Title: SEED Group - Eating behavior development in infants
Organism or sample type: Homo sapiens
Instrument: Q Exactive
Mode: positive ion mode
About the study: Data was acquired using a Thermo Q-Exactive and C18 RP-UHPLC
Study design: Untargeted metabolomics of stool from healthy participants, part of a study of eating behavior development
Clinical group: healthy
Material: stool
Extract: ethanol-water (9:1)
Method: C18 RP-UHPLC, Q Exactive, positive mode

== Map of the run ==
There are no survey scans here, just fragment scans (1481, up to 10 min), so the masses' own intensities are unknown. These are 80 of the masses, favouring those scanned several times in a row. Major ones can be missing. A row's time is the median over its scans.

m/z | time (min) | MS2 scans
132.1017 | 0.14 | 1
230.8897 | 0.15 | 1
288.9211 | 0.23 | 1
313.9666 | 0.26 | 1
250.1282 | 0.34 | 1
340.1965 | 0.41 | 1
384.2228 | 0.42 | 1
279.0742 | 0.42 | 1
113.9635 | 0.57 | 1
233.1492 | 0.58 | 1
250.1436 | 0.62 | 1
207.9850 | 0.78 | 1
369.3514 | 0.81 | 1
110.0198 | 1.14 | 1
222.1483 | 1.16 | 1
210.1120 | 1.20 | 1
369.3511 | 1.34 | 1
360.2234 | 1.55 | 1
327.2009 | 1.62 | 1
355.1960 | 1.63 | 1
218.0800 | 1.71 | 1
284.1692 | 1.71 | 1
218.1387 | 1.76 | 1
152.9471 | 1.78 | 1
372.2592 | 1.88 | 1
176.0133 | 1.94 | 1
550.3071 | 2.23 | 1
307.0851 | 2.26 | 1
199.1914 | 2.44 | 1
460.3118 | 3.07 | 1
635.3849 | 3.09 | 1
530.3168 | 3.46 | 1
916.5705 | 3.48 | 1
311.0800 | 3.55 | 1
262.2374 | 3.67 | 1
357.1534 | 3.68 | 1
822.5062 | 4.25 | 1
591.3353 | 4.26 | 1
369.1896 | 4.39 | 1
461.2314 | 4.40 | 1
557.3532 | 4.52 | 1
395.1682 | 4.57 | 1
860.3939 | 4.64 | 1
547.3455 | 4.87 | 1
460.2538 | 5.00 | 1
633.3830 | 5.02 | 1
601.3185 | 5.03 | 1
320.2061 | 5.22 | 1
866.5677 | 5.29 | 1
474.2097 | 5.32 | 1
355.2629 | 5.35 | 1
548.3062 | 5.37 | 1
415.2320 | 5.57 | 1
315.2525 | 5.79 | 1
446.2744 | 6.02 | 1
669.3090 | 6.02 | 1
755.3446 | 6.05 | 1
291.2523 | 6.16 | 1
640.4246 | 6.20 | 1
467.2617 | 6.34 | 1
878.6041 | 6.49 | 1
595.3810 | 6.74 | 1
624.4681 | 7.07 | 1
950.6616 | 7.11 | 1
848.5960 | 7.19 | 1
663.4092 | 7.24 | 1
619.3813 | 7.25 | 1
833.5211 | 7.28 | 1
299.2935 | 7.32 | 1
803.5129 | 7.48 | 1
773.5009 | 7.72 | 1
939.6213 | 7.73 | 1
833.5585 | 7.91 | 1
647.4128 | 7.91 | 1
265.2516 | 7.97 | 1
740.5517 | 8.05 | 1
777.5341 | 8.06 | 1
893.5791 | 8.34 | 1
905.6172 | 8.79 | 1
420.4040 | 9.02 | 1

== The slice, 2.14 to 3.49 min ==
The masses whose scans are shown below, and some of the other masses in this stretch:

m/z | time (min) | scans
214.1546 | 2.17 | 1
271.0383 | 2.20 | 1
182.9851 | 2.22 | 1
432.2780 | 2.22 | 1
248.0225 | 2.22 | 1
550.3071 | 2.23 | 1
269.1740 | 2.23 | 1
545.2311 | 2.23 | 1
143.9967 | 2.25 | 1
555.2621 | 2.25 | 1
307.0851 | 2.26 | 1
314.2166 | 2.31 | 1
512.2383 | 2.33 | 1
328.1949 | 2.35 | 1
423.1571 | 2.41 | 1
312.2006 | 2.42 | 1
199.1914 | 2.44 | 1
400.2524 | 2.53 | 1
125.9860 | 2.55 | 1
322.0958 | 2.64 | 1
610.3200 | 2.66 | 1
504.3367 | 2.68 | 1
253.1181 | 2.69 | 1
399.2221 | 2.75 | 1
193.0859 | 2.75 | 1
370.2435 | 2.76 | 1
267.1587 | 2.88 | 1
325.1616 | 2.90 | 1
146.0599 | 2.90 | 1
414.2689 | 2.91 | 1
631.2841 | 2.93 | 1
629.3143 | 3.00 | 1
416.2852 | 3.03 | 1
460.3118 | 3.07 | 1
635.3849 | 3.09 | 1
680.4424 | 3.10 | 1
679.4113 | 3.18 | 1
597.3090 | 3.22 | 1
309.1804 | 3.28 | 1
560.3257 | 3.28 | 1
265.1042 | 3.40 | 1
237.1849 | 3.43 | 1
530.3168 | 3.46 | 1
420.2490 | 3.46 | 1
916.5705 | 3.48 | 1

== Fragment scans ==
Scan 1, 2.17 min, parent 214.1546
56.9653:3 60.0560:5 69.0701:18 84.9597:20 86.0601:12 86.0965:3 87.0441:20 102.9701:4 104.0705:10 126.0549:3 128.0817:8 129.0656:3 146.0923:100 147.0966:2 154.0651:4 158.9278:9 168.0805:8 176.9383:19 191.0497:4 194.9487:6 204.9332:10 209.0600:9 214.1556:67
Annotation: Ion C10H20N3O2+, likely [M+H]+ of C10H19N3O2; structure open.
Candidates for C10H19N3O2 [M+H]+, with the chance of each: 0.21 CC(C)=CCNC(N)=NCCCC(=O)O; 0.10 N-(3-carboxypropyl)-N-(3-methyl-2-butenyl) guanidine, CC(C)=CCN(CCCC(=O)O)C(=N)N; 0.06 CC(C)=CCOC(=O)CCCN=C(N)N (in silico); 0.63 other
Fragment ions: 69.0701 = C5H9+; 86.0601 = C4H8NO+; 87.0441 = C4H7O2+; 104.0705 = C4H10NO2+; 128.0817 = C5H10N3O+; 146.0923 = C5H12N3O2+; 214.1556 = C10H20N3O2+ precursor

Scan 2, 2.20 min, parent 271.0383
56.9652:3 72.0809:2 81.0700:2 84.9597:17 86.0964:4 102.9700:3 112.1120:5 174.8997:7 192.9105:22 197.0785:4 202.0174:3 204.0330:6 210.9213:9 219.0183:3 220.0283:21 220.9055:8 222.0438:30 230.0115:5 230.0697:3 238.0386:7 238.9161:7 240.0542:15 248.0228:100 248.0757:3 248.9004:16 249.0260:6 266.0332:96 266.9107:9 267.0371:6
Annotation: Reads as metal adduct ion.

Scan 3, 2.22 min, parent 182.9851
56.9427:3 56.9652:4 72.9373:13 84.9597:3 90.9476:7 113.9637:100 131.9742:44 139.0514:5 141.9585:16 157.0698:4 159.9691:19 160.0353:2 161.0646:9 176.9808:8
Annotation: Reads as inorganic or metal-containing ion.

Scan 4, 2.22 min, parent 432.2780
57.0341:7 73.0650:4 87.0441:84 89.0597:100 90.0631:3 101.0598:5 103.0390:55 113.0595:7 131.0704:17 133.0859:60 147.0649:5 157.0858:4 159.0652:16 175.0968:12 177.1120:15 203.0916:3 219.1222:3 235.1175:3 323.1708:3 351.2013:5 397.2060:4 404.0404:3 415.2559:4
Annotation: Tentatively Nonaethylene glycol, OCCOCCOCCOCCOCCOCCOCCOCCOCCO (C18H38O10, [M+NH4]+).
Candidates for C18H38O10 [M+NH4]+, with the chance of each: 0.59 Nonaethylene glycol, OCCOCCOCCOCCOCCOCCOCCOCCOCCO; 0.04 CCOC(O)COCCOCCOCCOCCOCCOCCOCCO; 0.37 other
Fragment ions: 57.0341 = C3H5O+; 73.0650 = C4H9O+; 87.0441 = C4H7O2+; 89.0597 = C4H9O2+; 101.0598 = C5H9O2+; 103.0390 = C4H7O3+; 113.0595 = C6H9O2+; 131.0704 = C6H11O3+; 147.0649 = C6H11O4+; 157.0858 = C8H13O3+; 159.0652 = C7H11O4+; 175.0968 = C8H15O4+; 177.1120 = C8H17O4+; 351.2013 = C16H31O8+; 415.2559 = C18H39O10+

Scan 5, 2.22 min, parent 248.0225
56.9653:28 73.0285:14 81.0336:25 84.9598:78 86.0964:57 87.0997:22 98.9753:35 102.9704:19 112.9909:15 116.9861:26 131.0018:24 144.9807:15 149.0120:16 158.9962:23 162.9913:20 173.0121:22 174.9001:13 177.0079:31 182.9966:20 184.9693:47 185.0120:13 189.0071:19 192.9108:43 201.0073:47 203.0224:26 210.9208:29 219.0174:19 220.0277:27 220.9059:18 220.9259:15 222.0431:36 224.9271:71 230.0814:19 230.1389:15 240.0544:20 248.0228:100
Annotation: Reads as calcium adduct ion (CaC7H13N2O3Cl+).

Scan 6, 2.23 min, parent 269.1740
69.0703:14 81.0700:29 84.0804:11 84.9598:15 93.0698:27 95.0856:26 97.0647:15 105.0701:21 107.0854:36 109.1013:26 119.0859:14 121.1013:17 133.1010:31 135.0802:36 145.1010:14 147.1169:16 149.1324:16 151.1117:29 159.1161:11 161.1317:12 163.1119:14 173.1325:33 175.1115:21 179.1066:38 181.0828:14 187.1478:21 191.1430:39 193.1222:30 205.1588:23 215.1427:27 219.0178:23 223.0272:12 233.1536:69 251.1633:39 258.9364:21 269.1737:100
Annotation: Neutral losses: H2O to 251.1633, 2 H2O to 233.1536, 3 H2O to 215.1427, CH2O2 + H2O to 205.1588. By mass alone: 163.1119 C11H15O+, 161.1317 C12H17+, 149.1324 C11H17+, 147.1169 C11H15+, 121.1013 C9H13+, 119.0859 C9H11+, 109.1013 C8H13+, 107.0854 C8H11+, 105.0701 C8H9+, 95.0856 C7H11+, 93.0698 C7H9+, 84.0804 C5H10N+, 81.0700 C6H9+, 69.0703 C5H9+.

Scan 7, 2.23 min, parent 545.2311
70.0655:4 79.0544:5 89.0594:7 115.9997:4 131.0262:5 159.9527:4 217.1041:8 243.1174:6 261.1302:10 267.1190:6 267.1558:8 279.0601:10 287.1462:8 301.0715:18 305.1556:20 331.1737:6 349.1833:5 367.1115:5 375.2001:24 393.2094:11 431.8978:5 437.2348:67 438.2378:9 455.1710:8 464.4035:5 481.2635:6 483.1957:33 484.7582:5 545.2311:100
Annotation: Tentative formulas, best first: C28H37N2O7S+ 0.11. By mass alone: 89.0594 C4H9O2+, 79.0544 C6H7+, 70.0655 C4H8N+.

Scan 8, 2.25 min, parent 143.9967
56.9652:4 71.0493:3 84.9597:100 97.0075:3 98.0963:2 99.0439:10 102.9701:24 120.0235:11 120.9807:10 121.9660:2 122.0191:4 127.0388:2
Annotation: Reads as inorganic or metal-containing ion.

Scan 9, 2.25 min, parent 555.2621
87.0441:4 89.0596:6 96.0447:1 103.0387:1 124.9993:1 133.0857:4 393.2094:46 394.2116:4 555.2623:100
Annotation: Ion C22H44NaO14+, likely [M+Na]+ of C22H44O14; structure open.
Candidates for C22H44O14 [M+Na]+, with the chance of each: 0.18 OCCOCCOCCOCCOCCOCCOCCOCCOC1OC(CO)C(O)C(O)C1O (in silico); 0.82 other
Fragment ions: 87.0441 = C4H7O2+; 89.0596 = C4H9O2+; 393.2094 = C16H34NaO9+; 555.2623 = C22H44NaO14+ precursor

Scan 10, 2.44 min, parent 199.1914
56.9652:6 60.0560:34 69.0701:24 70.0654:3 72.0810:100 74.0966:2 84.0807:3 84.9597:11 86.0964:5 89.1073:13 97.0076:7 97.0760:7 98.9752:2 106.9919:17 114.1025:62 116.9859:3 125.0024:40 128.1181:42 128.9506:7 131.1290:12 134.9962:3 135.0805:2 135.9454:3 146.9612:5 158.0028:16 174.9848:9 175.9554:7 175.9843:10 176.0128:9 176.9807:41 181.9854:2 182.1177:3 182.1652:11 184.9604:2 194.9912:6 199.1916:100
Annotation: Ion C10H23N4+, likely [M+H]+ of C10H22N4; structure open.
Candidates for C10H22N4 [M+H]+, with the chance of each: 0.53 1-(4-aminobutyl)-2-(3-methylbut-2-enyl)guanidine, CC(C)=CCNC(=N)NCCCCN; 0.04 C=CC(C)(C)NC(=N)NCCCCN (in silico); 0.43 other
Fragment ions: 69.0701 = C5H9+; 72.0810 = C4H10N+; 86.0964 = C5H12N+; 89.1073 = C4H13N2+; 97.0760 = C5H9N2+; 114.1025 = C5H12N3+; 128.1181 = C6H14N3+; 131.1290 = C5H15N4+; 182.1652 = C10H20N3+; 199.1916 = C10H23N4+ precursor

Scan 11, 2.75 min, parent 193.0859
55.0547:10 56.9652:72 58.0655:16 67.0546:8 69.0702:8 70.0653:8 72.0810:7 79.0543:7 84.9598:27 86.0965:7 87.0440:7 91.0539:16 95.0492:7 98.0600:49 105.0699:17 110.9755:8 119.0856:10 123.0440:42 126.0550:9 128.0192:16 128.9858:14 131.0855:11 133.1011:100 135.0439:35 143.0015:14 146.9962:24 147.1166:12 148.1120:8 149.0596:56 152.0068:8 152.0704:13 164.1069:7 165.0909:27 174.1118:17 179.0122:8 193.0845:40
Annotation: The ion is C11H13O3+.
Candidates for C11H12O3 [M+H]+, with the chance of each: 0.10 Helional, CC(C=O)Cc1ccc2c(c1)OCO2; 0.04 Eugenyl formate, C=CCc1ccc(OC=O)c(OC)c1; 0.03 Isoeugenol formate, CC=Cc1ccc(OC=O)c(OC)c1; 0.83 other
Fragment ions: 55.0547 = C4H7+; 67.0546 = C5H7+; 69.0702 = C5H9+; 79.0543 = C6H7+; 87.0440 = C4H7O2+; 91.0539 = C7H7+; 95.0492 = C6H7O+; 105.0699 = C8H9+; 119.0856 = C9H11+; 123.0440 = C7H7O2+; 131.0855 = C10H11+; 135.0439 = C8H7O2+; 149.0596 = C9H9O2+; 165.0909 = C10H13O2+; 193.0845 = C11H13O3+ precursor

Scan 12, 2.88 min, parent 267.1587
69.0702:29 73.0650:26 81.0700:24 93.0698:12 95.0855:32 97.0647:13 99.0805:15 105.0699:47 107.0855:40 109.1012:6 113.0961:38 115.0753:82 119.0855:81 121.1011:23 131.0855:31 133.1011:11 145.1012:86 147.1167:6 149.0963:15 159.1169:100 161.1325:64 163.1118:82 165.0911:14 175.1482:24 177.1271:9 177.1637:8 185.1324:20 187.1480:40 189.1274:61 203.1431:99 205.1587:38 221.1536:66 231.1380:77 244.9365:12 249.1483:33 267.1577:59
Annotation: The ion is C15H23O4+.
Fragment ions: 69.0702 = C5H9+; 73.0650 = C4H9O+; 81.0700 = C6H9+; 93.0698 = C7H9+; 95.0855 = C7H11+; 97.0647 = C6H9O+; 99.0805 = C6H11O+; 105.0699 = C8H9+; 107.0855 = C8H11+; 109.1012 = C8H13+; 113.0961 = C7H13O+; 115.0753 = C6H11O2+; 119.0855 = C9H11+; 121.1011 = C9H13+; 131.0855 = C10H11+; 145.1012 = C11H13+; 147.1167 = C11H15+; 149.0963 = C10H13O+; 159.1169 = C12H15+; 161.1325 = C12H17+; 163.1118 = C11H15O+; 165.0911 = C10H13O2+; 175.1482 = C13H19+; 177.1271 = C12H17O+; 177.1637 = C13H21+; 185.1324 = C14H17+; 187.1480 = C14H19+; 189.1274 = C13H17O+; 203.1431 = C14H19O+; 205.1587 = C14H21O+; 221.1536 = C14H21O2+; 231.1380 = C15H19O2+; 249.1483 = C15H21O3+; 267.1577 = C15H23O4+ precursor

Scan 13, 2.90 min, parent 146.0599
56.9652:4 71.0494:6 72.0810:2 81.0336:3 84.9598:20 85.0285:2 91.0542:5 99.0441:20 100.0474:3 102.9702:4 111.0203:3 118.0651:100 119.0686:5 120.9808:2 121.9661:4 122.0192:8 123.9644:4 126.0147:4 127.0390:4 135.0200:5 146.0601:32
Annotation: The ion is C9H8NO+.
Fragment ions: 91.0542 = C7H7+; 118.0651 = C8H8N+; 146.0601 = C9H8NO+ precursor

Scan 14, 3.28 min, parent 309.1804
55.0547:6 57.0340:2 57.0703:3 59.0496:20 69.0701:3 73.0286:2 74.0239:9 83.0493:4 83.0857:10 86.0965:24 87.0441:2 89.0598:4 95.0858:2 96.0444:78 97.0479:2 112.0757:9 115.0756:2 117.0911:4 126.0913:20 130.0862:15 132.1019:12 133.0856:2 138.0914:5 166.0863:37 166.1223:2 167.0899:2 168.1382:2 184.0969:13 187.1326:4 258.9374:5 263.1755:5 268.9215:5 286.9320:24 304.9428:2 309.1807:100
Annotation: Ion C16H25N2O4+, likely [M+H]+ of C16H24N2O4; structure open.
Fragment ions: 55.0547 = C4H7+; 57.0703 = C4H9+; 59.0496 = C3H7O+; 74.0239 = C2H4NO2+; 83.0493 = C5H7O+; 83.0857 = C6H11+; 86.0965 = C5H12N+; 96.0444 = C5H6NO+; 112.0757 = C6H10NO+; 117.0911 = C6H13O2+; 126.0913 = C7H12NO+; 130.0862 = C6H12NO2+; 132.1019 = C6H14NO2+; 138.0914 = C8H12NO+; 166.0863 = C9H12NO2+; 184.0969 = C9H14NO3+; 187.1326 = C10H19O3+; 263.1755 = C15H23N2O2+; 309.1807 = C16H25N2O4+ precursor

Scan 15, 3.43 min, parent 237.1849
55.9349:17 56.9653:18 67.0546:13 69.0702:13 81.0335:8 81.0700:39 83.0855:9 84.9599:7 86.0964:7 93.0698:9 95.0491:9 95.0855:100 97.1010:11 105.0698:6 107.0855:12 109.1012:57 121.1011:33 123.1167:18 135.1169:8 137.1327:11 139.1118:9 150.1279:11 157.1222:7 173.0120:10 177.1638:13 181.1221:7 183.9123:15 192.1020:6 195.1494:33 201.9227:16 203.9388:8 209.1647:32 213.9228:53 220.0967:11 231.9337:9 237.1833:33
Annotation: The ion is C15H25O2+.
Fragment ions: 67.0546 = C5H7+; 69.0702 = C5H9+; 81.0335 = C5H5O+; 81.0700 = C6H9+; 83.0855 = C6H11+; 93.0698 = C7H9+; 95.0491 = C6H7O+; 95.0855 = C7H11+; 97.1010 = C7H13+; 105.0698 = C8H9+; 107.0855 = C8H11+; 109.1012 = C8H13+; 121.1011 = C9H13+; 123.1167 = C9H15+; 135.1169 = C10H15+; 137.1327 = C10H17+; 139.1118 = C9H15O+; 157.1222 = C9H17O2+; 177.1638 = C13H21+; 181.1221 = C11H17O2+; 237.1833 = C15H25O2+ precursor

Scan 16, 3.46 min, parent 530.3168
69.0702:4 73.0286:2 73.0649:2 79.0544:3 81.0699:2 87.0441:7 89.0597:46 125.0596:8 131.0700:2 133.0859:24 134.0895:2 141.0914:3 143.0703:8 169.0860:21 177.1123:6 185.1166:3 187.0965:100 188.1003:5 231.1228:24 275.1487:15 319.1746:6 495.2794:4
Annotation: Ion C23H48NO12+, likely [M+NH4]+ of C23H44O12; structure open.
Candidates for C23H44O12 [M+NH4]+, with the chance of each: 0.16 O=C(O)CCCCCC(=O)OCCOCCOCCOCCOCCOCCOCCOCCO (in silico); 0.84 other
Fragment ions: 87.0441 = C4H7O2+; 89.0597 = C4H9O2+; 125.0596 = C7H9O2+; 143.0703 = C7H11O3+; 169.0860 = C9H13O3+; 177.1123 = C8H17O4+; 187.0965 = C9H15O4+; 231.1228 = C11H19O5+; 275.1487 = C13H23O6+; 495.2794 = C23H43O11+

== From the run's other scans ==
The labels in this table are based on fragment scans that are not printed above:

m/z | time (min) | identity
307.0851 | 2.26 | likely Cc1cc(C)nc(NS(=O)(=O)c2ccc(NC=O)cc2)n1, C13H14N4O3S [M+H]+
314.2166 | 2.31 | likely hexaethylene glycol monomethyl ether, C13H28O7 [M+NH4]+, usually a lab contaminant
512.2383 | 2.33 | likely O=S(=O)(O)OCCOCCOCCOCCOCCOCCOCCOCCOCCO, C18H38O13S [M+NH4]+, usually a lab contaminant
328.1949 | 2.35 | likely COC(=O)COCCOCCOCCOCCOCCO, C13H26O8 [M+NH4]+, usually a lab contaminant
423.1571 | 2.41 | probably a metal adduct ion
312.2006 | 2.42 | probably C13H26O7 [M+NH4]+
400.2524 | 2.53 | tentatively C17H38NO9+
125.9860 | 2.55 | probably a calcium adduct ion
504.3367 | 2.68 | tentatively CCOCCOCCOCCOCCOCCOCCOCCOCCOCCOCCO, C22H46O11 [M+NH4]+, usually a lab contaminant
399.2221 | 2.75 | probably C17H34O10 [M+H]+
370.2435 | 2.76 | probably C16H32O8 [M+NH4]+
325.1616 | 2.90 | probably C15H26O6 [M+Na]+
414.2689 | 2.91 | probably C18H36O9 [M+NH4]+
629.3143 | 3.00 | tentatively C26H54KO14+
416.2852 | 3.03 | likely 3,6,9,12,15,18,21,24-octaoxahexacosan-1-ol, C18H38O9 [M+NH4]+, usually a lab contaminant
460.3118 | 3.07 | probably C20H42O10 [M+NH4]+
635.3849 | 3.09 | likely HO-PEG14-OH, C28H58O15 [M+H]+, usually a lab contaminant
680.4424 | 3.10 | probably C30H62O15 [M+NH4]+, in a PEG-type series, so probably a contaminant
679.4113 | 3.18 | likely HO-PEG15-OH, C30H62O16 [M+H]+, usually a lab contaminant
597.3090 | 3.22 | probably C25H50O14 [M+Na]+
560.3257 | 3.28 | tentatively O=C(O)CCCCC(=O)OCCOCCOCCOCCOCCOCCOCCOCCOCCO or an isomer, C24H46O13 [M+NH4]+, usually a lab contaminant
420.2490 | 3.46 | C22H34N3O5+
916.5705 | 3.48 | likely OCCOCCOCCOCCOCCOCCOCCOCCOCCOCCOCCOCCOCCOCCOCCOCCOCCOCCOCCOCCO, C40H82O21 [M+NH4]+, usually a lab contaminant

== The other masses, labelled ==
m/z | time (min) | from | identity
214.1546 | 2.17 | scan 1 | probably C10H19N3O2 [M+H]+
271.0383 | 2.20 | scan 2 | probably a metal adduct ion
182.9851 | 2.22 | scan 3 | probably an inorganic or metal-containing ion
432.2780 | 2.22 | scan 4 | tentatively Nonaethylene glycol, C18H38O10 [M+NH4]+, usually a lab contaminant
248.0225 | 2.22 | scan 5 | probably a calcium adduct ion
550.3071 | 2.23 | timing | probably [M+NH4]+ of the molecule that gives 555.2621 (C22H44O14)
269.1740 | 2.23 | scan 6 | unassigned
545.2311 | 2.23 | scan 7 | unassigned
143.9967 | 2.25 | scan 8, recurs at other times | probably an inorganic or metal-containing ion (perhaps background, or a peak's tail)
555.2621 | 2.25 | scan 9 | probably C22H44O14 [M+Na]+
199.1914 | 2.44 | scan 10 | probably C10H22N4 [M+H]+
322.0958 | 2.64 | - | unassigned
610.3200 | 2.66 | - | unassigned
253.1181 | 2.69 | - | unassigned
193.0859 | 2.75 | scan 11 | C11H13O3+
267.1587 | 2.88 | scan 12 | C15H23O4+
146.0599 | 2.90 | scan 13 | C9H8NO+
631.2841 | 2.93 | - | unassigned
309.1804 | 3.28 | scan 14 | probably C16H24N2O4 [M+H]+
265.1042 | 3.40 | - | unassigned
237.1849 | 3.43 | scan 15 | C15H25O2+
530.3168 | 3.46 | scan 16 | probably C23H44O12 [M+NH4]+

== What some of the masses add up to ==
- At 2.25 min, 2 masses probably come from one molecule, C22H44O14: 555.2621 [M+Na]+ and 550.3071 [M+NH4]+.